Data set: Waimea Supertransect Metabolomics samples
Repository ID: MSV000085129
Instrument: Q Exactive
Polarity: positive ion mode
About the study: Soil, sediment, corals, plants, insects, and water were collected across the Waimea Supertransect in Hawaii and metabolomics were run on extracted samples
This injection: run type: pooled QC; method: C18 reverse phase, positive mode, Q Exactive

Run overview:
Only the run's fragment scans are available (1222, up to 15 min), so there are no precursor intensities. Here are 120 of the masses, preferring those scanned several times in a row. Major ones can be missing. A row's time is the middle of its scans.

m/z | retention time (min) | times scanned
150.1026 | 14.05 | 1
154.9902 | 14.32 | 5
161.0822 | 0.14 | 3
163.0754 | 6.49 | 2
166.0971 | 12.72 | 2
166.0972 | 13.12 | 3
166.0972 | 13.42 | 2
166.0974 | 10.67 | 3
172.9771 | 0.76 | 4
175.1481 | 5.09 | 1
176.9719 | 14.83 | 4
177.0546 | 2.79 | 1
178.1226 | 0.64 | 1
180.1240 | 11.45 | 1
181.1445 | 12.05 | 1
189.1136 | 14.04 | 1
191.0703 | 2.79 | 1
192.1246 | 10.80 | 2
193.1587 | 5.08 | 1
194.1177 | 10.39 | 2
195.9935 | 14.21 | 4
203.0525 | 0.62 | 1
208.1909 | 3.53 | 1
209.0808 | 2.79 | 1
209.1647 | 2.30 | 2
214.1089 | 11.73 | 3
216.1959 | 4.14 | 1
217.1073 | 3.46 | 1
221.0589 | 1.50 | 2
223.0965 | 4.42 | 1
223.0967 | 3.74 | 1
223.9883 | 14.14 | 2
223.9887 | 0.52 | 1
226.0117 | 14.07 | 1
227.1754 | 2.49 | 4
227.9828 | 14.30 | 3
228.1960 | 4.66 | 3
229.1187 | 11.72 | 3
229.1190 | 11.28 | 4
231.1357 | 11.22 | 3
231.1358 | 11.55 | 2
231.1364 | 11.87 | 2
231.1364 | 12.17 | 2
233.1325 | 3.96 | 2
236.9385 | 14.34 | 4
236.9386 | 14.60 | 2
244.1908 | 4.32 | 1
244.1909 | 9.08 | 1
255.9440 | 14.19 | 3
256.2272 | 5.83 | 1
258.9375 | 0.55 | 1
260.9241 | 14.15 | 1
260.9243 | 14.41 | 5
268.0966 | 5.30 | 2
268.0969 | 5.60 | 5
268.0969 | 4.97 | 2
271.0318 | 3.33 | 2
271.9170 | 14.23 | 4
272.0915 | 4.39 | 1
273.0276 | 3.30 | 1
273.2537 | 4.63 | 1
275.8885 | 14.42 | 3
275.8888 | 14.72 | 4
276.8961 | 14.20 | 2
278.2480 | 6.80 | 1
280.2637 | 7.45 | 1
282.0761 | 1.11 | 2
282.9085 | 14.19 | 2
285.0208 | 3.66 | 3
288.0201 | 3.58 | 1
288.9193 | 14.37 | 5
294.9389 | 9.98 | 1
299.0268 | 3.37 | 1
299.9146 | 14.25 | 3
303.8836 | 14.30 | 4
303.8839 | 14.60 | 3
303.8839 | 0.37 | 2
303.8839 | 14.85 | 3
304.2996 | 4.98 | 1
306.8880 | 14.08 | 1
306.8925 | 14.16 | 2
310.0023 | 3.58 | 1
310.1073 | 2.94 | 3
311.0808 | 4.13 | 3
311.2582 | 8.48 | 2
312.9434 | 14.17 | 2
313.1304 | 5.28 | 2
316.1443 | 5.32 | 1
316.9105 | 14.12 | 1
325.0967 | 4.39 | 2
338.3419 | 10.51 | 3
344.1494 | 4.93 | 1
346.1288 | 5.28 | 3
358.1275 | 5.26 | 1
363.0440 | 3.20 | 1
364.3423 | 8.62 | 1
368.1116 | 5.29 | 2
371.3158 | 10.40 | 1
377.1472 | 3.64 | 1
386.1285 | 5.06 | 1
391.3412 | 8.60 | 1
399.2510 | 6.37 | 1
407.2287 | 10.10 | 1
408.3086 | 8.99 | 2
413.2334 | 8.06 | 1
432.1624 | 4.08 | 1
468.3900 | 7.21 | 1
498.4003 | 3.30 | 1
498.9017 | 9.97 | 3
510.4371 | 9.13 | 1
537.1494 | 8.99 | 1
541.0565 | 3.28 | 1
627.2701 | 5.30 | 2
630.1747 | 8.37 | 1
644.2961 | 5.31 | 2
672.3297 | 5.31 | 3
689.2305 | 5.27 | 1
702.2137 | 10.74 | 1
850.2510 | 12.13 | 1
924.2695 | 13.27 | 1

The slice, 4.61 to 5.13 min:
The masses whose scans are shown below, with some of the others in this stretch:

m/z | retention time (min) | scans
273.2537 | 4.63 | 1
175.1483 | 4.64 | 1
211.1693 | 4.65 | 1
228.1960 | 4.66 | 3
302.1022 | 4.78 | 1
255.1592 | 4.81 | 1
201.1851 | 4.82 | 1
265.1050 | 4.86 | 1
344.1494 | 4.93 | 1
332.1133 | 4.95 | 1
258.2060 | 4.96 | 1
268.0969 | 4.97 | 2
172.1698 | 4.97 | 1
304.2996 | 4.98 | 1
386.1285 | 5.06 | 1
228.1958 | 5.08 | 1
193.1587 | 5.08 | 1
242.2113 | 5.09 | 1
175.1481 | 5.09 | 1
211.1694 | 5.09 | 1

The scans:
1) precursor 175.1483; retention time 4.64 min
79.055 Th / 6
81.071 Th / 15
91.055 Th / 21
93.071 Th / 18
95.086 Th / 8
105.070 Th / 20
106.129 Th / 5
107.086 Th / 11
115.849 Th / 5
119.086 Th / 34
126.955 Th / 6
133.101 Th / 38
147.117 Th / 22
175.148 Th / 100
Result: Ion formula C13H19+; adduct and structure open. (p = 1.00).
Peak formulas, by exact mass: 79.055 C6H7+ | 81.071 C6H9+ | 91.055 C7H7+ | 93.071 C7H9+ | 95.086 C7H11+ | 105.070 C8H9+ | 107.086 C8H11+ | 119.086 C9H11+ | 133.101 C10H13+ | 147.117 C11H15+ | 175.148 C13H19+ (precursor)

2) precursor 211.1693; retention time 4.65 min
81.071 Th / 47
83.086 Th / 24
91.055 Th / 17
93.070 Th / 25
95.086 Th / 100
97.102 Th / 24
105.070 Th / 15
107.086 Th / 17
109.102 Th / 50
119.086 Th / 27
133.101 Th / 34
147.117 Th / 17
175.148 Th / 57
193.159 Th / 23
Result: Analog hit: 3-hydroxylauric acid | CCCCCCCCCC(O)CC(=O)O | [M+H-H2O]+ | delta +12.0000 | +C. Ion formula C13H23O2+. The scaffold is a hypothesis.
Peak formulas, by exact mass: 81.071 C6H9+ | 83.086 C6H11+ | 91.055 C7H7+ | 93.070 C7H9+ | 95.086 C7H11+ | 97.102 C7H13+ | 105.070 C8H9+ | 107.086 C8H11+ | 109.102 C8H13+ | 133.101 C10H13+ | 147.117 C11H15+ | 175.148 C13H19+ | 193.159 C13H21O+

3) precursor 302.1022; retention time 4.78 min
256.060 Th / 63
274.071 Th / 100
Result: C16H16NO5+; most likely C16H15NO5 as [M+H]+. No structure assigned. (p = 0.97).
Peak formulas, by exact mass: 256.060 C14H10NO4+ | 274.071 C14H12NO5+

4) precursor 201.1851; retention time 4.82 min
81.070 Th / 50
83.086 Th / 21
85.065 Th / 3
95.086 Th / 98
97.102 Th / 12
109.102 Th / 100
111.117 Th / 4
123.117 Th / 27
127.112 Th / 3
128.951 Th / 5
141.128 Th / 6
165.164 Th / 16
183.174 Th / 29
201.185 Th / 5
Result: C12H25O2+; most likely C12H24O2 as [M+H]+. No structure assigned. (p = 0.90).
Peak formulas, by exact mass: 81.070 C6H9+ | 83.086 C6H11+ | 95.086 C7H11+ | 97.102 C7H13+ | 109.102 C8H13+ | 123.117 C9H15+ | 141.128 C9H17O+ | 165.164 C12H21+ | 183.174 C12H23O+ | 201.185 C12H25O2+ (precursor)

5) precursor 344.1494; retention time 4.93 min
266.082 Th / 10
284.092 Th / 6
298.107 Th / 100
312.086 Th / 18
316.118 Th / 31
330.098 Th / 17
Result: C19H22NO5+; most likely C19H21NO5 as [M+H]+. No structure assigned. (p = 0.92).
Peak formulas, by exact mass: 266.082 C16H12NO3+ | 284.092 C16H14NO4+ | 298.107 C17H16NO4+ | 316.118 C17H18NO5+

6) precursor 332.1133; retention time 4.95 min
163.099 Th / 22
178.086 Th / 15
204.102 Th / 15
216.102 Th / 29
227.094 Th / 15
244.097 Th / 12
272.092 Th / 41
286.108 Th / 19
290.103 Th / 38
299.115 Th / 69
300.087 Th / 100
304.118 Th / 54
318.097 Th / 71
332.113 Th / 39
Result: C17H18NO6+; most likely C17H17NO6 as [M+H]+. No structure assigned. (p = 0.82).
Peak formulas, by exact mass: 163.099 C10H13NO+• | 178.086 C10H12NO2+ | 204.102 C12H14NO2+ | 216.102 C13H14NO2+ | 244.097 C14H14NO3+ | 272.092 C15H14NO4+ | 286.108 C16H16NO4+ | 290.103 C15H16NO5+ | 300.087 C16H14NO5+ | 304.118 C16H18NO5+ | 318.097 C16H16NO6+ | 332.113 C17H18NO6+ (precursor)

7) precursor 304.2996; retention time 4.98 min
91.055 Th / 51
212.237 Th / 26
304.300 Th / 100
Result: Ion formula C21H38N+; adduct and structure open. (p = 1.00). Class: Benzene and substituted derivatives.
Peak formulas, by exact mass: 91.055 C7H7+ | 212.237 C14H30N+ | 304.300 C21H38N+ (precursor)

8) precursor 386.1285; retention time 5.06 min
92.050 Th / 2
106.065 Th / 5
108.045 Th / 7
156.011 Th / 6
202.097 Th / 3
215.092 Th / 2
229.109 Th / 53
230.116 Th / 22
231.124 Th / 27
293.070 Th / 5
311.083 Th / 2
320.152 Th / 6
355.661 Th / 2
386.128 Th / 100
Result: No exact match. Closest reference: Sulfapyrazole, Cc1cc(NS(=O)(=O)c2ccc(N)cc2)n(-c2ccccc2)n1 ([M+H]+ 329.1067), shifted by +57.0215 (+C2H3NO). Formula C18H19N5O3S, [M+H]+. Treat the relationship as a lead only.
Peak formulas, by exact mass: 92.050 C6H6N+ | 106.065 C7H8N+ | 108.045 C6H6NO+ | 156.011 C6H6NO2S+ | 229.109 C12H13N4O+ | 230.116 C12H14N4O+• | 231.124 C12H15N4O+ | 386.128 C18H20N5O3S+ (precursor)

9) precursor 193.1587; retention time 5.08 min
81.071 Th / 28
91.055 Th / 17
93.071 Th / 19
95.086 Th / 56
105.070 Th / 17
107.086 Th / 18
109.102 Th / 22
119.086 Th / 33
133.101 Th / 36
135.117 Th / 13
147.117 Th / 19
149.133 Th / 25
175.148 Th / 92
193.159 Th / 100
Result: Ion formula C13H21O+; adduct and structure open. Possibly formed in the source. (p = 1.00).
Peak formulas, by exact mass: 81.071 C6H9+ | 91.055 C7H7+ | 93.071 C7H9+ | 95.086 C7H11+ | 105.070 C8H9+ | 107.086 C8H11+ | 109.102 C8H13+ | 119.086 C9H11+ | 133.101 C10H13+ | 135.117 C10H15+ | 147.117 C11H15+ | 149.133 C11H17+ | 175.148 C13H19+ | 193.159 C13H21O+ (precursor)

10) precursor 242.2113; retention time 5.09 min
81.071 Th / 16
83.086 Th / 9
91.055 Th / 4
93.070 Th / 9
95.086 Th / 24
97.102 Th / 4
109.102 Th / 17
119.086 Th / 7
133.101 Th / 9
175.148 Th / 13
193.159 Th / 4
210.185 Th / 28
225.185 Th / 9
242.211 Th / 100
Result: Ion formula C14H28NO2+; adduct and structure open. (p = 1.00).
Peak formulas, by exact mass: 81.071 C6H9+ | 83.086 C6H11+ | 91.055 C7H7+ | 93.070 C7H9+ | 95.086 C7H11+ | 97.102 C7H13+ | 109.102 C8H13+ | 119.086 C9H11+ | 133.101 C10H13+ | 175.148 C13H19+ | 193.159 C13H21O+ | 210.185 C13H24NO+ | 225.185 C14H25O2+ | 242.211 C14H28NO2+ (precursor)

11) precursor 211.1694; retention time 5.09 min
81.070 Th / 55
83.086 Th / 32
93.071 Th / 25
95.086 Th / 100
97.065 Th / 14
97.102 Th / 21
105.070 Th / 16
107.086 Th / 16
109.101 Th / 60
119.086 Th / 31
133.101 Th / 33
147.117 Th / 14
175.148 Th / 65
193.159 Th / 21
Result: Probably FA 13:1;O, C13H24O3, as [M+H-H2O]+. (p = 0.73).
Peak formulas, by exact mass: 81.070 C6H9+ | 83.086 C6H11+ | 93.071 C7H9+ | 95.086 C7H11+ | 97.065 C6H9O+ | 97.102 C7H13+ | 105.070 C8H9+ | 107.086 C8H11+ | 109.101 C8H13+ | 133.101 C10H13+ | 147.117 C11H15+ | 175.148 C13H19+ | 193.159 C13H21O+

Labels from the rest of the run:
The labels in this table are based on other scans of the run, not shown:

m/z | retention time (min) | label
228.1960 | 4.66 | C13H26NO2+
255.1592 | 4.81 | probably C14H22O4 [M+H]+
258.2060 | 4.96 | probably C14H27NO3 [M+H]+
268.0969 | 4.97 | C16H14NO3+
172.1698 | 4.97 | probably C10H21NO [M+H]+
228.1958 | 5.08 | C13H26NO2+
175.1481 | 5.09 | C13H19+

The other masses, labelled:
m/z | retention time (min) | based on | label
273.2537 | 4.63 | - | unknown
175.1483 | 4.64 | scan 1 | C13H19+
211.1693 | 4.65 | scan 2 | C13H23O2+
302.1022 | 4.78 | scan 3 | probably C16H15NO5 [M+H]+
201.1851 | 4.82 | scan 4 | probably C12H24O2 [M+H]+
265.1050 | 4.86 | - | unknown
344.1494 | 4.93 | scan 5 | probably C19H21NO5 [M+H]+
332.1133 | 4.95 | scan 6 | probably C17H17NO6 [M+H]+
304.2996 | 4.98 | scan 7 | C21H38N+
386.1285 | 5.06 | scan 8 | probably C18H19N5O3S [M+H]+
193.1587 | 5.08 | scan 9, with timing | probably [M+H-2H2O]+ of the molecule that gives 211.1694 (likely FA 13:1;O)
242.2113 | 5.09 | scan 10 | C14H28NO2+
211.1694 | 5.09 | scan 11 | likely FA 13:1;O, C13H24O3 [M+H-H2O]+

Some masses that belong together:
- At 5.09 min, 2 masses probably come from one molecule, likely FA 13:1;O (C13H24O3): 211.1694 [M+H-H2O]+ and 193.1587 [M+H-2H2O]+.